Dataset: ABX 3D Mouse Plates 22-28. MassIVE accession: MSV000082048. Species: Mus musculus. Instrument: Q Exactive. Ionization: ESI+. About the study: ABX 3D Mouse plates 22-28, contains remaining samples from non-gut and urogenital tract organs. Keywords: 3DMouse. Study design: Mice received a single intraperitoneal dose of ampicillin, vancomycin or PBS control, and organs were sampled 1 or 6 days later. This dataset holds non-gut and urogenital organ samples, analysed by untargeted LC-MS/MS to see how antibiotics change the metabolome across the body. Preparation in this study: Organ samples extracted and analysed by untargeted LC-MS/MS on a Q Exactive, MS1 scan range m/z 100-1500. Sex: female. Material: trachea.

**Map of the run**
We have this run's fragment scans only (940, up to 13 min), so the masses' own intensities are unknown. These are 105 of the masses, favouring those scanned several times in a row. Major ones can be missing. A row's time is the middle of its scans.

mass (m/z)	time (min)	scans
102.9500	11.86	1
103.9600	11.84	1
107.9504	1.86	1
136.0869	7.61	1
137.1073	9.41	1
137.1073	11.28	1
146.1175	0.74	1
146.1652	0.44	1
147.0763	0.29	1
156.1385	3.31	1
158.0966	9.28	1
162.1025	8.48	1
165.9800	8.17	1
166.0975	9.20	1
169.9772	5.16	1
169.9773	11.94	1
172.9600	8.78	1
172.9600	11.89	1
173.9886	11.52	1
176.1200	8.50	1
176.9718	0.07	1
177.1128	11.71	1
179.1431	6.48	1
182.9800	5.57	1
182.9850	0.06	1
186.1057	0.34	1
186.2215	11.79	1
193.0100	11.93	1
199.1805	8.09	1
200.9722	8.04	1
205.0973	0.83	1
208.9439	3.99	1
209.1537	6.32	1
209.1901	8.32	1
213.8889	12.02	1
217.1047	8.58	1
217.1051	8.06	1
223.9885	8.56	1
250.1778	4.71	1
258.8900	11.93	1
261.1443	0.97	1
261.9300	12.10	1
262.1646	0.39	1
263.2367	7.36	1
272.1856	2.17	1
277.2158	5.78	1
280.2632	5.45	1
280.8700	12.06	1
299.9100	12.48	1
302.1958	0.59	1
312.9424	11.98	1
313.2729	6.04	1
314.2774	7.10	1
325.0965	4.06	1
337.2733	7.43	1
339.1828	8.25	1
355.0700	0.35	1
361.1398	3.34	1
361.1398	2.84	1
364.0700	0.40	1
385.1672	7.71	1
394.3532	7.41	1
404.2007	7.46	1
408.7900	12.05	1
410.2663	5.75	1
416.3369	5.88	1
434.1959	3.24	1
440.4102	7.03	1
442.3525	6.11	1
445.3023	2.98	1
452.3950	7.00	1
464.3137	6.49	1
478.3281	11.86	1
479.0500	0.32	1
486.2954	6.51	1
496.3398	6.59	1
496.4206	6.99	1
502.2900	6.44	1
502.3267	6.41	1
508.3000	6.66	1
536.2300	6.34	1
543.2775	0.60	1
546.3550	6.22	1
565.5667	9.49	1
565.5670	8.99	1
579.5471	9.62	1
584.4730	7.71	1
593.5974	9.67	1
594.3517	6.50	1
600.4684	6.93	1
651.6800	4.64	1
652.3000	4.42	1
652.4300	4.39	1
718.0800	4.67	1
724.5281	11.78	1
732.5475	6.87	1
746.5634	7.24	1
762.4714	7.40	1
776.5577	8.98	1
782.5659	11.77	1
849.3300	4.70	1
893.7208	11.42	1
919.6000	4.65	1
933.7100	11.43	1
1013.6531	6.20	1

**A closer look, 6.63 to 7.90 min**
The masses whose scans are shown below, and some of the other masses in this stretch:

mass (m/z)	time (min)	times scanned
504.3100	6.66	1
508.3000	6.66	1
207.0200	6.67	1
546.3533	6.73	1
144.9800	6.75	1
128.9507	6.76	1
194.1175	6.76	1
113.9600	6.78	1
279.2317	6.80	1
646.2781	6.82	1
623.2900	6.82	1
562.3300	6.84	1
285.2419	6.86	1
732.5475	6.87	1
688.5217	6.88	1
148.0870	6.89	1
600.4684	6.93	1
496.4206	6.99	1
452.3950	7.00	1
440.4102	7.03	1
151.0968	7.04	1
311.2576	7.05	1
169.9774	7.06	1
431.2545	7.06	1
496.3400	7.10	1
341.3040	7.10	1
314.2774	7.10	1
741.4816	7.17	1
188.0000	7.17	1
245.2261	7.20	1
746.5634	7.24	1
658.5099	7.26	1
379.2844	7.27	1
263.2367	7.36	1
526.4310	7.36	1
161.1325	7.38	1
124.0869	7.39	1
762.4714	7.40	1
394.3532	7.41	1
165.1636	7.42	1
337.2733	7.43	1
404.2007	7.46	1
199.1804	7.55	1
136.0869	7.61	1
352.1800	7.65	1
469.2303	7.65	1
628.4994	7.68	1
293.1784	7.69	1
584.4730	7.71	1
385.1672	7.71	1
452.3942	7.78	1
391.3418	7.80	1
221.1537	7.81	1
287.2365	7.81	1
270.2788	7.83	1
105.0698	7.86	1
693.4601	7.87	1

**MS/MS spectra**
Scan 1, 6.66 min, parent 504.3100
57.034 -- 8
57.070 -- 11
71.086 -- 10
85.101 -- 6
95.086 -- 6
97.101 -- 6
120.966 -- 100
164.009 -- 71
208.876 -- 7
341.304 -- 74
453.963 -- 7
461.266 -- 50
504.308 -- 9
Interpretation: Low-mass fragments fit 97.101 C7H13+, 95.086 C7H11+, 85.101 C6H13+, 71.086 C5H11+, 57.070 C4H9+, 57.034 C3H5O+.

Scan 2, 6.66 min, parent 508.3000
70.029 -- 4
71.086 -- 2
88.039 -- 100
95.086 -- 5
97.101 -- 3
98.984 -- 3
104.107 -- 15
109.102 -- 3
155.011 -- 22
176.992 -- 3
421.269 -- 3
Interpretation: Best ion formula, uncertain: C24H47NO8P+. Likely class: Glycerophospholipids.
Assigned peaks:
  70.029 C3H4NO+
  88.039 C3H6NO2+
  95.086 C7H11+
  104.107 C5H14NO+
  155.011 C3H8O5P+

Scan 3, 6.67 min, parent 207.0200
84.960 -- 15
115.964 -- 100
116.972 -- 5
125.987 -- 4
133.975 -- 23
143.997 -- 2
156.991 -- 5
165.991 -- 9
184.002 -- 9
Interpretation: Likely inorganic or metal-containing ion.

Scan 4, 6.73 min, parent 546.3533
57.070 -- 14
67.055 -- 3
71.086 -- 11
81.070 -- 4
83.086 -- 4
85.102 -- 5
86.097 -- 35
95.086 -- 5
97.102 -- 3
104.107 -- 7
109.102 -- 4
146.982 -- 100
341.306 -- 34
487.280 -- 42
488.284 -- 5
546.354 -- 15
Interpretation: Ion C26H54NNaO7P+, likely [M+Na]+ of C26H54NO7P; structure open. Likely class: Glycerophospholipids.
Assigned peaks:
  57.070 C4H9+
  71.086 C5H11+
  85.102 C6H13+
  86.097 C5H12N+
  95.086 C7H11+
  104.107 C5H14NO+
  146.982 C2H5NaO4P+
  341.306 C21H41O3+
  487.280 C23H45NaO7P+ (C3H9N lost)
  546.354 C26H54NNaO7P+ precursor

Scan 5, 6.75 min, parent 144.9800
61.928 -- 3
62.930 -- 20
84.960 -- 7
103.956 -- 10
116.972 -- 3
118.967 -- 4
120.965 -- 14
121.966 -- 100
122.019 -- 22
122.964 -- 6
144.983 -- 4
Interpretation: Likely inorganic or metal-containing ion.

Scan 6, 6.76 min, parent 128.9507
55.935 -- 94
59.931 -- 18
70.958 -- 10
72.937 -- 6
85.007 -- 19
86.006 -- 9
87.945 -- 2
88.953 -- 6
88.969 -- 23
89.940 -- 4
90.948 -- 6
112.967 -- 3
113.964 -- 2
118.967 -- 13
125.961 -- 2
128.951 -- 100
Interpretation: Likely inorganic or metal-containing ion.

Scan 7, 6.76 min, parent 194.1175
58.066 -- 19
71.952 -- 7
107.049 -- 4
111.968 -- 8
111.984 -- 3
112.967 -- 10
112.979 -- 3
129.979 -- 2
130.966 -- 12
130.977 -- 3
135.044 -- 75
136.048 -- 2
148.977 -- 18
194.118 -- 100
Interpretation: [M]+ of C11H16NO2; best candidate, uncertain: (4-carboxyphenyl)methyl-trimethylazanium, C[N+](C)(C)Cc1ccc(C(=O)O)cc1.
Assigned peaks:
  58.066 C3H8N+
  107.049 C7H7O+ (C4H9NO lost)
  135.044 C8H7O2+ (C3H9N lost)
  194.118 C11H16NO2+ precursor
Chance of each structure for C11H16NO2 [M]+:
  (4-carboxyphenyl)methyl-trimethylazanium, C[N+](C)(C)Cc1ccc(C(=O)O)cc1, p=0.53
  other, p=0.47

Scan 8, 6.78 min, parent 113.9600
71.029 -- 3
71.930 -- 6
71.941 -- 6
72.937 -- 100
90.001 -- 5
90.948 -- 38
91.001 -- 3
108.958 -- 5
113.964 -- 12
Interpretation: Likely inorganic or metal-containing ion.

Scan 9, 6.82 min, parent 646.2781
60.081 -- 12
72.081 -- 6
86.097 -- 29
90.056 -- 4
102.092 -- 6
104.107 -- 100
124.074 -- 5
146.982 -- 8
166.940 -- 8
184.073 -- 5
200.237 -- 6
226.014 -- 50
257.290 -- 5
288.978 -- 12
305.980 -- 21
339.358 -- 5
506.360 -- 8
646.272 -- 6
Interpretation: Low-mass fragments fit 104.107 C5H14NO+, 102.092 C5H12NO+, 86.097 C5H12N+, 72.081 C4H10N+, 60.081 C3H10N+. Often a marker: 104.107 (choline); isomers are possible.

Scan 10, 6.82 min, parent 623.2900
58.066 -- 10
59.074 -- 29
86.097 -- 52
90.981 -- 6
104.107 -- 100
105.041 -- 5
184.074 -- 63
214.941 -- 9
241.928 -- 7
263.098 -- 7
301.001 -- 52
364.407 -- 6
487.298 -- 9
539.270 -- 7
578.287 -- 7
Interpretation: Low-mass fragments fit 104.107 C5H14NO+, 86.097 C5H12N+, 58.066 C3H8N+. Often a marker: 104.107 (choline); isomers are possible.

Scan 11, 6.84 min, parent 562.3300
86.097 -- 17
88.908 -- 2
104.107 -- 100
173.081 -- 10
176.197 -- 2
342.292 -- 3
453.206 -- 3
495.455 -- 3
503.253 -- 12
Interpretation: A weak lead: LPC 18:0, C26H54NO7P, [M+K]+.
Assigned peaks:
  86.097 C5H12N+
  104.107 C5H14NO+
  173.081 C8H13O4+
  503.253 C23H45KO7P+ (C3H9N lost)

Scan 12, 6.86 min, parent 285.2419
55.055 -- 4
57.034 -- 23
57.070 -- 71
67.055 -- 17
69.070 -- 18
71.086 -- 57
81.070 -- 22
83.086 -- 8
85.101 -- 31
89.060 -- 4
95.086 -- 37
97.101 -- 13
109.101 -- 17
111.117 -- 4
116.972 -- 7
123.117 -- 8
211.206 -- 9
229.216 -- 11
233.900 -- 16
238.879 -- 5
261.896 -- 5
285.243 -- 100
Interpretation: Ion C17H33O3+, likely [M+H-H2O]+ of C17H34O4; structure open. Likely class: Glycerolipids.
Assigned peaks:
  55.055 C4H7+
  57.034 C3H5O+
  57.070 C4H9+
  67.055 C5H7+
  69.070 C5H9+
  71.086 C5H11+
  81.070 C6H9+
  83.086 C6H11+
  85.101 C6H13+
  95.086 C7H11+
  97.101 C7H13+
  109.101 C8H13+
  111.117 C8H15+
  123.117 C9H15+
  211.206 C14H27O+ (C3H6O2 lost)
  229.216 C14H29O2+ (C3H4O lost)
  285.243 C17H33O3+ precursor

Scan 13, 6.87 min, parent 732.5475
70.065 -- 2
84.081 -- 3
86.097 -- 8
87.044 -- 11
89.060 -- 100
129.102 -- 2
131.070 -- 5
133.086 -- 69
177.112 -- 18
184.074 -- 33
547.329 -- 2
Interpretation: Low-mass fragments fit 133.086 C6H13O3+, 89.060 C4H9O2+, 87.044 C4H7O2+, 86.097 C5H12N+. Often a marker: 133.086 (polyethylene glycol unit), 89.060 (polyethylene glycol unit); isomers are possible.

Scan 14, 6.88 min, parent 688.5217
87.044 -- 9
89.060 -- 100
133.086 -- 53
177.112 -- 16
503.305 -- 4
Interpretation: Ion C34H74NO12+, likely [M+NH4]+ of C34H70O12; structure open. Likely class: Organooxygen compounds.
Assigned peaks:
  87.044 C4H7O2+
  89.060 C4H9O2+
  133.086 C6H13O3+
  177.112 C8H17O4+
  503.305 C22H47O12+
Chance of each structure for C34H70O12 [M+NH4]+:
  CCCCCCCCCCCCOCCOCCOCCOCCOCCOCCOCCOCCOCCOCCOCCO, p=0.36
  CCCCCCCCCCC(C)OCCOCCOCCOCCOCCOCCOCCOCCOCCOCCOCCO (in silico), p=0.04
  other, p=0.60

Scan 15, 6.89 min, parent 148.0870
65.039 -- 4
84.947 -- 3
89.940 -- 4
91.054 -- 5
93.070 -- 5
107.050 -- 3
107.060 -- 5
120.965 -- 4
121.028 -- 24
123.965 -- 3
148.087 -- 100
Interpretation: Ion C8H10N3+, likely [M+H]+ of C8H9N3; structure open.

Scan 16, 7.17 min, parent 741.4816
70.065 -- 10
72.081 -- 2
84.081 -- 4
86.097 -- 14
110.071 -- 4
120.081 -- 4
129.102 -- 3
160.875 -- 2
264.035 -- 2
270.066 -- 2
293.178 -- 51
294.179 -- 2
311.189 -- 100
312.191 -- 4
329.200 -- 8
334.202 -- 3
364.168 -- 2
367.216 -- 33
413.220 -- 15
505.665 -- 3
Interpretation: Low-mass fragments fit 86.097 C5H12N+, 70.065 C4H8N+.

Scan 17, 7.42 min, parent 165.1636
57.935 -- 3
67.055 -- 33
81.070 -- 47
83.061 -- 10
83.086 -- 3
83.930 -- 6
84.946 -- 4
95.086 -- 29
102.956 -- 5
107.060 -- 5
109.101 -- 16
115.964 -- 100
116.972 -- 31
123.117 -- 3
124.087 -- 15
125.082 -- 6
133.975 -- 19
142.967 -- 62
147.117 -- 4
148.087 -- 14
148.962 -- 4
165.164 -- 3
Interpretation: The ion is C12H21+. Much of the strong signal is not assigned to this ion.

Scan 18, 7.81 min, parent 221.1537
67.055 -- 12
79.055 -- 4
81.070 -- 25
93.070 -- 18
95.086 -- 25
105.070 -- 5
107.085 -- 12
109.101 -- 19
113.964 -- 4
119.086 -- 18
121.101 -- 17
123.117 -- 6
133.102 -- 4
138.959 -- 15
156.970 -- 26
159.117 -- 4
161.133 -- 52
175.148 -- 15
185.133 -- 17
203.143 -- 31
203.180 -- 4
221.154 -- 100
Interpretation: The ion is C14H21O2+.
Assigned peaks:
  67.055 C5H7+
  79.055 C6H7+
  81.070 C6H9+
  93.070 C7H9+
  95.086 C7H11+
  105.070 C8H9+
  107.085 C8H11+
  109.101 C8H13+
  119.086 C9H11+
  121.101 C9H13+
  123.117 C9H15+ (C5H6O2 lost)
  133.102 C10H13+ (C4H8O2 lost)
  159.117 C12H15+ (C2H6O2 lost)
  161.133 C12H17+ (C2H4O2 lost)
  175.148 C13H19+ (CH2O2 lost)
  185.133 C14H17+ (2 H2O lost)
  203.143 C14H19O+ (H2O lost)
  221.154 C14H21O2+ precursor

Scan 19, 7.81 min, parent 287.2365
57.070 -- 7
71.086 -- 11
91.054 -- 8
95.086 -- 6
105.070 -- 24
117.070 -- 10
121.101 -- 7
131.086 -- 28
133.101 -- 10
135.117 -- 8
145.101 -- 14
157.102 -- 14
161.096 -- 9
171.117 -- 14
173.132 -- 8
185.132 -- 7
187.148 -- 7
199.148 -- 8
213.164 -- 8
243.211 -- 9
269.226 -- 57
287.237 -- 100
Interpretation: The ion is C20H31O+.
Assigned peaks:
  57.070 C4H9+
  71.086 C5H11+
  91.054 C7H7+
  95.086 C7H11+
  105.070 C8H9+
  117.070 C9H9+
  121.101 C9H13+
  131.086 C10H11+
  133.101 C10H13+
  135.117 C10H15+
  145.101 C11H13+
  157.102 C12H13+
  161.096 C11H13O+
  171.117 C13H15+
  173.132 C13H17+
  185.132 C14H17+
  187.148 C14H19+
  199.148 C15H19+ (C5H12O lost)
  213.164 C16H21+ (C4H10O lost)
  243.211 C18H27+ (C2H4O lost)
  269.226 C20H29+ (H2O lost)
  287.237 C20H31O+ precursor

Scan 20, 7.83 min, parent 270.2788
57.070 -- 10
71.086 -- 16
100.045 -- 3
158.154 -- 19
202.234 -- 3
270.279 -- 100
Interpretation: Ion C17H36NO+, likely [M+H]+ of C17H35NO; structure open.
Assigned peaks:
  57.070 C4H9+
  71.086 C5H11+
  158.154 C9H20NO+
  270.279 C17H36NO+ precursor
Chance of each structure for C17H35NO [M+H]+:
  N,N-bis(2-ethylhexyl)formamide, CCCCC(CC)CN(C=O)CC(CC)CCCC, p=0.28
  N,N-dioctylformamide, CCCCCCCCN(C=O)CCCCCCCC, p=0.06
  N-octylnonanamide, CCCCCCCCNC(=O)CCCCCCCC, p=0.04
  other, p=0.62

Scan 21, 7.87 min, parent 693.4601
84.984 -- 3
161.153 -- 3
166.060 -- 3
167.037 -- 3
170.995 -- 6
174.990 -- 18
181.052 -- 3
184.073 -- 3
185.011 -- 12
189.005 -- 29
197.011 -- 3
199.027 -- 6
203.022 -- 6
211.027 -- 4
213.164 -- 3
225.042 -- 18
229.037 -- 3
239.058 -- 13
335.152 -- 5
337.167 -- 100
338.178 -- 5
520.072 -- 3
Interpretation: Candidate ion formulas, none certain: C38H66N2O7P+ 0.16.

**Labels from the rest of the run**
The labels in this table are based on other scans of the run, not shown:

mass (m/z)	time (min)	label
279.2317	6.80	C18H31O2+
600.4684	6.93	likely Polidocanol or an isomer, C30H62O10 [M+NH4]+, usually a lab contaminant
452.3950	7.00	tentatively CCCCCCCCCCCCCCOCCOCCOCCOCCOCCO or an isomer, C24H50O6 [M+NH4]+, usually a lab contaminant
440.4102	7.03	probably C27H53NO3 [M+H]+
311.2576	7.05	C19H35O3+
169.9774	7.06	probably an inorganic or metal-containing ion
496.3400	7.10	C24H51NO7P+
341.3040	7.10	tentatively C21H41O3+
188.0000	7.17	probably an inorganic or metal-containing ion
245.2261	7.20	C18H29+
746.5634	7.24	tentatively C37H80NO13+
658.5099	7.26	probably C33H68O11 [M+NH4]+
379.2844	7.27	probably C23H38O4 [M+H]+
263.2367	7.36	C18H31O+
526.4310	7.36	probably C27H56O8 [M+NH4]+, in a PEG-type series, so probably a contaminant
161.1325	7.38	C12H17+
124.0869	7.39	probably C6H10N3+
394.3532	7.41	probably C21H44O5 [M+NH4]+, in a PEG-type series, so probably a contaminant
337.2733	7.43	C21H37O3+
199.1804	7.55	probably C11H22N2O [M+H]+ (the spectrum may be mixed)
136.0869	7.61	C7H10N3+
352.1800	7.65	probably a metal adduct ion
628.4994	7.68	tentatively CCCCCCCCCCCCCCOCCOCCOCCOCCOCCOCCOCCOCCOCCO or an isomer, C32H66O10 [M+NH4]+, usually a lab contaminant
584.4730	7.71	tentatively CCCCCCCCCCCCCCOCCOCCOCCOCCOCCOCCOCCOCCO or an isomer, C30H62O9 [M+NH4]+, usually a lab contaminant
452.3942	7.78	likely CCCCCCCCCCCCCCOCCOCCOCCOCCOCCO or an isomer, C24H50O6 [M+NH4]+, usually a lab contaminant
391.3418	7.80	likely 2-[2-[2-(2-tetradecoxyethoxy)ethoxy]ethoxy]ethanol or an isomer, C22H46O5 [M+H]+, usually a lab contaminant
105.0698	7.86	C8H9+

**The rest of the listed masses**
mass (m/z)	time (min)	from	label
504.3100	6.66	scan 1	no label
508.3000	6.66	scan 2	tentatively C24H47NO8P+
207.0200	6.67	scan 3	probably an inorganic or metal-containing ion
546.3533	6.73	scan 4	probably C26H54NO7P [M+Na]+
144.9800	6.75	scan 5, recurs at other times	probably an inorganic or metal-containing ion (perhaps background, or a peak's tail)
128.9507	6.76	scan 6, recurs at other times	probably an inorganic or metal-containing ion (perhaps background, or a peak's tail)
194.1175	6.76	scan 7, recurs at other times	tentatively (4-carboxyphenyl)methyl-trimethylazanium, C11H16NO2 [M]+, usually a lab contaminant (perhaps background, or a peak's tail)
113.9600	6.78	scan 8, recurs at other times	probably an inorganic or metal-containing ion (perhaps background, or a peak's tail)
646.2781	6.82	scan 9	no label
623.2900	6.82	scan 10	no label
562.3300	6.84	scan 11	tentatively LPC 18:0, C26H54NO7P [M+K]+
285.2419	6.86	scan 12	probably C17H34O4 [M+H-H2O]+
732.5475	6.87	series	probably a PEG-type polymer or detergent, in a series with steps of C2H4O
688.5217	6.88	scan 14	probably C34H70O12 [M+NH4]+, in a PEG-type series, so probably a contaminant
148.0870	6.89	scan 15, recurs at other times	probably C8H9N3 [M+H]+ (perhaps background, or a peak's tail)
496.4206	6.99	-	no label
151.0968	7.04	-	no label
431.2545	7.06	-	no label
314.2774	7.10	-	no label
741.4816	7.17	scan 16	no label
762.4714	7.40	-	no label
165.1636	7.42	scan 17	probably C12H21+ (the spectrum may be mixed)
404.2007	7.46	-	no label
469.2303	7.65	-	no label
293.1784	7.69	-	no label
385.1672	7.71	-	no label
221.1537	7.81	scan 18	C14H21O2+
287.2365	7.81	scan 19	C20H31O+
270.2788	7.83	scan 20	probably C17H35NO [M+H]+
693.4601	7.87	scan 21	no label